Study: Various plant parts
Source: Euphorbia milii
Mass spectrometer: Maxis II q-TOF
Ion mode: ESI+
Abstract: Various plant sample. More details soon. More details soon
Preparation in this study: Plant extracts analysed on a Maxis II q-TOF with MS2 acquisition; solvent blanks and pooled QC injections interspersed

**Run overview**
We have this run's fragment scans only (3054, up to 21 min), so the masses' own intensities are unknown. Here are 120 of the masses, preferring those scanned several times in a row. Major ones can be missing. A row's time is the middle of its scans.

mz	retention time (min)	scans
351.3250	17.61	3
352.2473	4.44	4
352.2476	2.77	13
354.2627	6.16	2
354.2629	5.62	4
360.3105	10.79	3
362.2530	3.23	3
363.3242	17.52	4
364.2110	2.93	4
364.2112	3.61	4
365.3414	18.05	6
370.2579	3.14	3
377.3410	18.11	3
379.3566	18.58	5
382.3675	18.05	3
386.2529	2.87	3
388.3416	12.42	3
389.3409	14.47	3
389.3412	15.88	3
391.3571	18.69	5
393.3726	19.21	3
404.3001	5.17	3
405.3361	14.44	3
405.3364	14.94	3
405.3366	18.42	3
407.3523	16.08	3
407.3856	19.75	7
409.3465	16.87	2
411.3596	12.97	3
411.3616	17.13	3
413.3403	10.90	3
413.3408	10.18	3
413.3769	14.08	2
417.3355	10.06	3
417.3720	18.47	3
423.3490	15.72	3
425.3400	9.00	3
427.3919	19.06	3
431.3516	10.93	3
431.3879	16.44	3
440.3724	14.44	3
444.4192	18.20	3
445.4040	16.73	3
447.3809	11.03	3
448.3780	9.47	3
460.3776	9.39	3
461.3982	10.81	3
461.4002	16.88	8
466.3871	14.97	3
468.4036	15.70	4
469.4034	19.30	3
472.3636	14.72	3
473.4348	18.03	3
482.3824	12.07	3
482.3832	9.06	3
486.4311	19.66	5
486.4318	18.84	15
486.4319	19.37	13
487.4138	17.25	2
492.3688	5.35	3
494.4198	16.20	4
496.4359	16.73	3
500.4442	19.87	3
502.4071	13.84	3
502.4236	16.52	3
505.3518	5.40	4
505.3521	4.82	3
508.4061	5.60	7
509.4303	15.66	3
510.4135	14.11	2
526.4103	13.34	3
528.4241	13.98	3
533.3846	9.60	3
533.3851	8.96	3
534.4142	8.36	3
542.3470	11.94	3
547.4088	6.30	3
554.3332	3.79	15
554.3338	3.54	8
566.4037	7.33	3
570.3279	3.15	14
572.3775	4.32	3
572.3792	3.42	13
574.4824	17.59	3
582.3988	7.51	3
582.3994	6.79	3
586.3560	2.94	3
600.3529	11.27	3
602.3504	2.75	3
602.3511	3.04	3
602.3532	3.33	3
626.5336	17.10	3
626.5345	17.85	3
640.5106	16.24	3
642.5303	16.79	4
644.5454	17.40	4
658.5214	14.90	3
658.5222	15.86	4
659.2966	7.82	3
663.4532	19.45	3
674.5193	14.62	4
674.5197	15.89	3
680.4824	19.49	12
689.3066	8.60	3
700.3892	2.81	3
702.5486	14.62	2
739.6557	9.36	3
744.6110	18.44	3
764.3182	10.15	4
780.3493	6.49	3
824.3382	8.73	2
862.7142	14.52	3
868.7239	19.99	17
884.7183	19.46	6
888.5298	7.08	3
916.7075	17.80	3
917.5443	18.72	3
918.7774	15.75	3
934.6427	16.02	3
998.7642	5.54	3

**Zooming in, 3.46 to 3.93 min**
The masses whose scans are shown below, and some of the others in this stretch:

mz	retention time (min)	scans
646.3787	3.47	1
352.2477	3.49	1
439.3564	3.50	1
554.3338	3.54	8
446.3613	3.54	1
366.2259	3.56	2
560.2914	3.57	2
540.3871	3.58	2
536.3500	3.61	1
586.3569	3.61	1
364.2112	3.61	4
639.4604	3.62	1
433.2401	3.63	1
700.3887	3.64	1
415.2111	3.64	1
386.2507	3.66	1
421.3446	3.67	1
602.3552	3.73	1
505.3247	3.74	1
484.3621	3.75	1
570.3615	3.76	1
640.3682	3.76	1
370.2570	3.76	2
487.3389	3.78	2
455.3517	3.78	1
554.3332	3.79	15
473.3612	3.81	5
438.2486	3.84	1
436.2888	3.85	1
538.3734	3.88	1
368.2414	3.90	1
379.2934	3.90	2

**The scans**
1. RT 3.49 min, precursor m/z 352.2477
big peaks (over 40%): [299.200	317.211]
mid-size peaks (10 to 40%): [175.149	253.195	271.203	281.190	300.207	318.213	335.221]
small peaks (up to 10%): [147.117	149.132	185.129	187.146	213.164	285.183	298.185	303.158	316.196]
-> Likely formula C20H30O4 ([M+NH4]+, ion C20H34NO4+). Estimated probability 0.95.
Peak formulas, by exact mass:
- 147.117 C11H15+
- 175.149 C13H19+ loss of C7H15NO4
- 187.146 C14H19+ loss of C6H15NO4
- 253.195 C19H25+
- 271.203 C19H27O+
- 281.190 C20H25O+
- 285.183 C19H25O2+
- 299.200 C20H27O2+ loss of 2 H2O + NH3
- 317.211 C20H29O3+ loss of H2O + NH3
- 335.221 C20H31O4+ loss of NH3

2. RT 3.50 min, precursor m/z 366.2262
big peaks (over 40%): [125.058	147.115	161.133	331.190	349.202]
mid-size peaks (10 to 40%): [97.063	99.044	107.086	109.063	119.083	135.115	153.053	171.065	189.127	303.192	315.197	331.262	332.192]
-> Tentative composition C20H32NO5+. Estimated probability 0.81.
Peak formulas, by exact mass:
- 97.063 C6H9O+
- 99.044 C5H7O2+
- 107.086 C8H11+
- 109.063 C7H9O+
- 125.058 C7H9O2+
- 135.115 C10H15+
- 147.115 C11H15+
- 153.053 C8H9O3+
- 171.065 C8H11O4+ loss of C12H21NO
- 189.127 C13H17O+ loss of C7H15NO4
- 303.192 C19H27O3+ loss of CH5NO2
- 331.190 C20H27O4+ loss of H2O + NH3
- 349.202 C20H29O5+ loss of NH3

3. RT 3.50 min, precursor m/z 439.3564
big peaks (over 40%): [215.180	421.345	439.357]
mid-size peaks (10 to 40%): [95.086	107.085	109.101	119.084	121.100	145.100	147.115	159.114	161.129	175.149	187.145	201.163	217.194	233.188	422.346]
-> The ion is C30H47O2+. Estimated probability 1.00.
Peak formulas, by exact mass:
- 95.086 C7H11+
- 107.085 C8H11+
- 109.101 C8H13+
- 119.084 C9H11+
- 145.100 C11H13+
- 147.115 C11H15+
- 175.149 C13H19+
- 201.163 C15H21+
- 215.180 C16H23+
- 217.194 C16H25+
- 233.188 C16H25O+
- 421.345 C30H45O+ loss of H2O
- 439.357 precursor

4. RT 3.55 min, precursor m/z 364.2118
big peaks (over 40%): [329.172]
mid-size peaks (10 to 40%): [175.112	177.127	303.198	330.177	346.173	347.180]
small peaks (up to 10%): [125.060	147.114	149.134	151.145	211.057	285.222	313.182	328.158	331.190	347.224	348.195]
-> Tentative composition C20H30NO5+. Estimated probability 0.81.
Peak formulas, by exact mass:
- 125.060 C7H9O2+
- 175.112 C12H15O+ loss of C8H15NO4
- 177.127 C12H17O+ loss of C8H13NO4
- 211.057 C10H11O5+ loss of C10H19N
- 303.198 C19H27O3+ loss of CH3NO2
- 329.172 C20H25O4+ loss of H2O + NH3

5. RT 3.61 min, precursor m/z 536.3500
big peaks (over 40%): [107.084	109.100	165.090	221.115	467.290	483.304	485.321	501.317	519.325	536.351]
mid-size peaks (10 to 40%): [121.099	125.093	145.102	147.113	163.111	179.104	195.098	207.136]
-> Ranked ion formulas (unconfirmed): C25H50N3O9+, score 0.11. Precursor loses NH3 to 519.325.

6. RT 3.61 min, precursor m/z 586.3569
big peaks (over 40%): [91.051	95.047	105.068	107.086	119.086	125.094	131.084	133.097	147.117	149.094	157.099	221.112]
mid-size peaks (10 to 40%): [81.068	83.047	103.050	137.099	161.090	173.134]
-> The ion is C30H52NO10+. A better scan would help confirm this. Much of the strong signal is not assigned to this ion.

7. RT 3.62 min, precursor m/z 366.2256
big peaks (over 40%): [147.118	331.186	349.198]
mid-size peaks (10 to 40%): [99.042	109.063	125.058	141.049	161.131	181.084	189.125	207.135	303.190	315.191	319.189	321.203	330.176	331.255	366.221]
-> Tentative composition C20H32NO5+. Estimated probability 0.57.
Peak formulas, by exact mass:
- 109.063 C7H9O+
- 125.058 C7H9O2+
- 147.118 C11H15+
- 181.084 C10H13O3+ loss of C10H19NO2
- 189.125 C13H17O+ loss of C7H15NO4
- 319.189 C19H27O4+ loss of CH5NO
- 321.203 C19H29O4+ loss of CH3NO
- 331.186 C20H27O4+ loss of H2O + NH3
- 349.198 C20H29O5+ loss of NH3

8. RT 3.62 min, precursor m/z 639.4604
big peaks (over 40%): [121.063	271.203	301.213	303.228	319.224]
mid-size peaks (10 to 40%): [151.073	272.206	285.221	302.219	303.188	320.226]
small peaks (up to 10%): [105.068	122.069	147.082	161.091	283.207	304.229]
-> Tentative composition C40H63O6+. Estimated probability 0.79.
Peak formulas, by exact mass:
- 105.068 C8H9+
- 121.063 C8H9O+
- 271.203 C19H27O+
- 283.207 C20H27O+
- 285.221 C20H29O+
- 301.213 C20H29O2+
- 303.228 C20H31O2+
- 319.224 C20H31O3+

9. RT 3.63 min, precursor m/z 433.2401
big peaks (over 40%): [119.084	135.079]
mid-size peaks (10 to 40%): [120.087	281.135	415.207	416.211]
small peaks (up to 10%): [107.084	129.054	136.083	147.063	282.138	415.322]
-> Not annotated.

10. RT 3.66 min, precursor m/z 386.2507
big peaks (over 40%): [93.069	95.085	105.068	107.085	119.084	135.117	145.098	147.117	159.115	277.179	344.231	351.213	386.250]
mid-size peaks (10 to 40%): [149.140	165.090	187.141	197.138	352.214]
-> The ion is C20H36NO6+. A better scan would help confirm this. Estimated probability 0.95.
Peak formulas, by exact mass:
- 93.069 C7H9+
- 95.085 C7H11+
- 107.085 C8H11+
- 119.084 C9H11+
- 135.117 C10H15+
- 147.117 C11H15+
- 159.115 C12H15+
- 165.090 C10H13O2+
- 277.179 C17H25O3+
- 351.213 C20H31O5+ loss of H2O + NH3
- 386.250 precursor

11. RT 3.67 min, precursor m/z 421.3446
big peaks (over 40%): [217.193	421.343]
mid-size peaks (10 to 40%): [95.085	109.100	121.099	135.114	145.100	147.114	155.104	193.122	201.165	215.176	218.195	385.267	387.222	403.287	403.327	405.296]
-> Ranked ion formulas (unconfirmed): C25H45N2O3+, score 0.12.

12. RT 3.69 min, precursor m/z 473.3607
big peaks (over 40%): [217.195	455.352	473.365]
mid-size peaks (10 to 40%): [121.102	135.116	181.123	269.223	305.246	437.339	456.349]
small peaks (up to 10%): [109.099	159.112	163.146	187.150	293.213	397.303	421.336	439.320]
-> The ion is C30H49O4+. Estimated probability 1.00.
Peak formulas, by exact mass:
- 135.116 C10H15+
- 163.146 C12H19+
- 181.123 C11H17O2+
- 187.150 C14H19+
- 217.195 C16H25+
- 269.223 C20H29+
- 293.213 C18H29O3+ loss of C12H20O
- 305.246 C20H33O2+ loss of C10H16O2
- 437.339 C30H45O2+ loss of 2 H2O
- 439.320 C29H43O3+
- 455.352 C30H47O3+ loss of H2O
- 473.365 precursor

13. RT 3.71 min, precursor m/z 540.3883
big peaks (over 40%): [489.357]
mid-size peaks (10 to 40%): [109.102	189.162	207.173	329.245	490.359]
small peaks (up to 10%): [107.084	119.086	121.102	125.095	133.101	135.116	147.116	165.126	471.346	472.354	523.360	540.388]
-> Likely formula C30H50O7 ([M+NH4]+, ion C30H54NO7+).

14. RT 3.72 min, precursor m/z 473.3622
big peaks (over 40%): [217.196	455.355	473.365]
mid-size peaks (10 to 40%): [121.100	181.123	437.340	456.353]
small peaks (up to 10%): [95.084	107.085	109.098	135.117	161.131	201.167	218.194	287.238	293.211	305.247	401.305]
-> Likely formula C30H48O4 ([M+H]+, ion C30H49O4+). Estimated probability 0.70.
Peak formulas, by exact mass:
- 95.084 C7H11+
- 107.085 C8H11+
- 135.117 C10H15+
- 181.123 C11H17O2+
- 217.196 C16H25+
- 287.238 C20H31O+ loss of C10H18O3
- 293.211 C18H29O3+ loss of C12H20O
- 305.247 C20H33O2+ loss of C10H16O2
- 401.305 C26H41O3+ loss of C4H8O
- 437.340 C30H45O2+ loss of 2 H2O
- 455.355 C30H47O3+ loss of H2O
- 473.365 precursor

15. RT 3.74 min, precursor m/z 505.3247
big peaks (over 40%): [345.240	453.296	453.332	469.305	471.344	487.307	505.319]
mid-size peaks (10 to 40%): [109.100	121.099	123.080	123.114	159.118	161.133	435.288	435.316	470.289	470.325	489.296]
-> Precursor loses H2O + NH3 to 470.289, 2 H2O to 469.305.

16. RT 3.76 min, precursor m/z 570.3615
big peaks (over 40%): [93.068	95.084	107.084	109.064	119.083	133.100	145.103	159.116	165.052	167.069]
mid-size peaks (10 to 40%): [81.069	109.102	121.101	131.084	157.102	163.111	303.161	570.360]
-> Ranked ion formulas (unconfirmed): C30H52NO9+, score 0.24. Fragments with one fitting formula: 109.102 C8H13+.

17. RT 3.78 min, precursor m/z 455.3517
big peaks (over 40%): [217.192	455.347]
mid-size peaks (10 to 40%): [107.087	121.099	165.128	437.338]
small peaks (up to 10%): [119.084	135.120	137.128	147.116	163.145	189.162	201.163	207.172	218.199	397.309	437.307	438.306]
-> The ion is C30H47O3+. Estimated probability 1.00.
Peak formulas, by exact mass:
- 107.087 C8H11+
- 119.084 C9H11+
- 147.116 C11H15+
- 165.128 C11H17O+
- 189.162 C14H21+
- 201.163 C15H21+
- 207.172 C14H23O+
- 217.192 C16H25+
- 397.309 C27H41O2+ loss of C3H6O
- 437.338 C30H45O2+ loss of H2O
- 455.347 precursor

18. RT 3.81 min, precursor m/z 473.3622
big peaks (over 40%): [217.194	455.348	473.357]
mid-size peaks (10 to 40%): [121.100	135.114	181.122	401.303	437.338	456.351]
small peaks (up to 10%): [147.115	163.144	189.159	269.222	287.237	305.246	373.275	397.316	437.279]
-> Likely formula C30H48O4 ([M+H]+, ion C30H49O4+). Estimated probability 0.70.
Peak formulas, by exact mass:
- 147.115 C11H15+
- 181.122 C11H17O2+
- 217.194 C16H25+
- 287.237 C20H31O+ loss of C10H18O3
- 305.246 C20H33O2+ loss of C10H16O2
- 373.275 C24H37O3+ loss of C6H12O
- 401.303 C26H41O3+ loss of C4H8O
- 437.338 C30H45O2+ loss of 2 H2O
- 455.348 C30H47O3+ loss of H2O
- 473.357 precursor

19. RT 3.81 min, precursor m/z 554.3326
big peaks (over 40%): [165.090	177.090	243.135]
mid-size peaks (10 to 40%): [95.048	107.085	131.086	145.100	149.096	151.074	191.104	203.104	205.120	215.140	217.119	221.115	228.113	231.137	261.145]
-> Likely formula C29H44O9 ([M+NH4]+, ion C29H48NO9+). Estimated probability 0.92.
Peak formulas, by exact mass:
- 95.048 C6H7O+
- 107.085 C8H11+
- 131.086 C10H11+
- 145.100 C11H13+
- 149.096 C10H13O+
- 151.074 C9H11O2+
- 165.090 C10H13O2+
- 177.090 C11H13O2+
- 191.104 C12H15O2+
- 203.104 C13H15O2+
- 205.120 C13H17O2+
- 215.140 C15H19O+
- 217.119 C14H17O2+
- 221.115 C13H17O3+
- 231.137 C15H19O2+
- 243.135 C16H19O2+
- 261.145 C16H21O3+

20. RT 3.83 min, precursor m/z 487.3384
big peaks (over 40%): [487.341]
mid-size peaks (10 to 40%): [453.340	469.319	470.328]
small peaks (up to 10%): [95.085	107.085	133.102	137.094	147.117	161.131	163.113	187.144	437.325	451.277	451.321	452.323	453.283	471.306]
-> The ion is C30H47O5+. A better scan would help confirm this.

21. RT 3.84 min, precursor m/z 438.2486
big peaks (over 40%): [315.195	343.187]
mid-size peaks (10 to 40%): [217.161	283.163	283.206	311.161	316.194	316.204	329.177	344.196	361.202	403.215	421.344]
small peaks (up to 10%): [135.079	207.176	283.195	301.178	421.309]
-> Likely formula C23H32O7 ([M+NH4]+, ion C23H36NO7+). Estimated probability 0.81.
Peak formulas, by exact mass:
- 135.079 C9H11O+
- 207.176 C14H23O+
- 217.161 C15H21O+
- 283.206 C20H27O+ loss of C3H9NO6
- 301.178 C19H25O3+ loss of C4H11NO4
- 311.161 C20H23O3+
- 315.195 C20H27O3+ loss of C3H9NO4
- 329.177 C20H25O4+
- 343.187 C21H27O4+
- 361.202 C21H29O5+ loss of C2H7NO2
- 403.215 C23H31O6+ loss of H2O + NH3

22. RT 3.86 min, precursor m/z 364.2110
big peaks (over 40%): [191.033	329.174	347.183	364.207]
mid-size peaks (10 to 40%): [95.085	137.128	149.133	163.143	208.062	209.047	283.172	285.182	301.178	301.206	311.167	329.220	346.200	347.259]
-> Likely metal adduct ion. Estimated probability 0.55.

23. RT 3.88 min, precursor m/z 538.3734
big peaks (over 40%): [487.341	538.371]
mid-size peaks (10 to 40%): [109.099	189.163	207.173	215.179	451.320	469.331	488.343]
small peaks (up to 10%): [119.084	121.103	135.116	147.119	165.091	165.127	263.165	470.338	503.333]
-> Likely formula C30H48O7 ([M+NH4]+, ion C30H52NO7+).

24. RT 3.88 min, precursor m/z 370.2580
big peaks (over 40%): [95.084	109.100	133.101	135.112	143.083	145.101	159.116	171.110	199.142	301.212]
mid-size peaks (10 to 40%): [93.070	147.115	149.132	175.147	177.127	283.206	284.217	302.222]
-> Tentative composition C20H36NO5+.

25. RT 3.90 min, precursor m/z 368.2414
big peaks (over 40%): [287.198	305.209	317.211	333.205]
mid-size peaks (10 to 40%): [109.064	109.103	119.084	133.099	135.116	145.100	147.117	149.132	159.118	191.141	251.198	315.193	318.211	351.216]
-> Tentative composition C20H34NO5+. Estimated probability 0.81.
Peak formulas, by exact mass:
- 109.064 C7H9O+
- 109.103 C8H13+
- 119.084 C9H11+
- 135.116 C10H15+
- 145.100 C11H13+
- 147.117 C11H15+
- 159.118 C12H15+
- 191.141 C13H19O+ loss of C7H15NO4
- 251.198 C16H27O2+ loss of C4H7NO3
- 287.198 C19H27O2+
- 305.209 C19H29O3+ loss of CH5NO2
- 315.193 C20H27O3+ loss of 2 H2O + NH3
- 333.205 C20H29O4+ loss of H2O + NH3
- 351.216 C20H31O5+ loss of NH3

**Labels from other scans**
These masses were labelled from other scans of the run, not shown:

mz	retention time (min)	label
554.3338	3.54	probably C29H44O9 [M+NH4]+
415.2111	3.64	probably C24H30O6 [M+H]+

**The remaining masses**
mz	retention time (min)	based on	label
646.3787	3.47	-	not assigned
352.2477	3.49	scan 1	probably C20H30O4 [M+NH4]+
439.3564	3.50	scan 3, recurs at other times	C30H47O2+ (perhaps background, or a peak's tail)
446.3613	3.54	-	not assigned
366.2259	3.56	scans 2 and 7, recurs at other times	tentatively C20H32NO5+ (perhaps background, or a peak's tail)
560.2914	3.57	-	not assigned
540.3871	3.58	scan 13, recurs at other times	probably C30H50O7 [M+NH4]+ (perhaps background, or a peak's tail)
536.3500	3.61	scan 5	not assigned
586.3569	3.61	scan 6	probably C30H52NO10+ (the spectrum may be mixed)
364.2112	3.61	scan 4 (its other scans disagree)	tentatively C20H30NO5+
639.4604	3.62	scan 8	tentatively C40H63O6+
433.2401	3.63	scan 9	not assigned
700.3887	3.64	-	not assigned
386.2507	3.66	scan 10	probably C20H36NO6+
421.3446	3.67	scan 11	not assigned
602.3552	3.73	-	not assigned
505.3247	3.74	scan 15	not assigned
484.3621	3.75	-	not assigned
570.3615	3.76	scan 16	not assigned
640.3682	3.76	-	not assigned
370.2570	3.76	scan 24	tentatively C20H36NO5+
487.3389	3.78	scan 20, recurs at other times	probably C30H47O5+ (perhaps background, or a peak's tail)
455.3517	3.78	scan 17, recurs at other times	C30H47O3+ (perhaps background, or a peak's tail)
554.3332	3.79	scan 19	probably C29H44O9 [M+NH4]+
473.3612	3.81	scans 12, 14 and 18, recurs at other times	probably C30H48O4 [M+H]+ (perhaps background, or a peak's tail)
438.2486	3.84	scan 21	probably C23H32O7 [M+NH4]+
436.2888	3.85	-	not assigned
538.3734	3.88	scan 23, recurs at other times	probably C30H48O7 [M+NH4]+ (perhaps background, or a peak's tail)
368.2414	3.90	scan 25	tentatively C20H34NO5+
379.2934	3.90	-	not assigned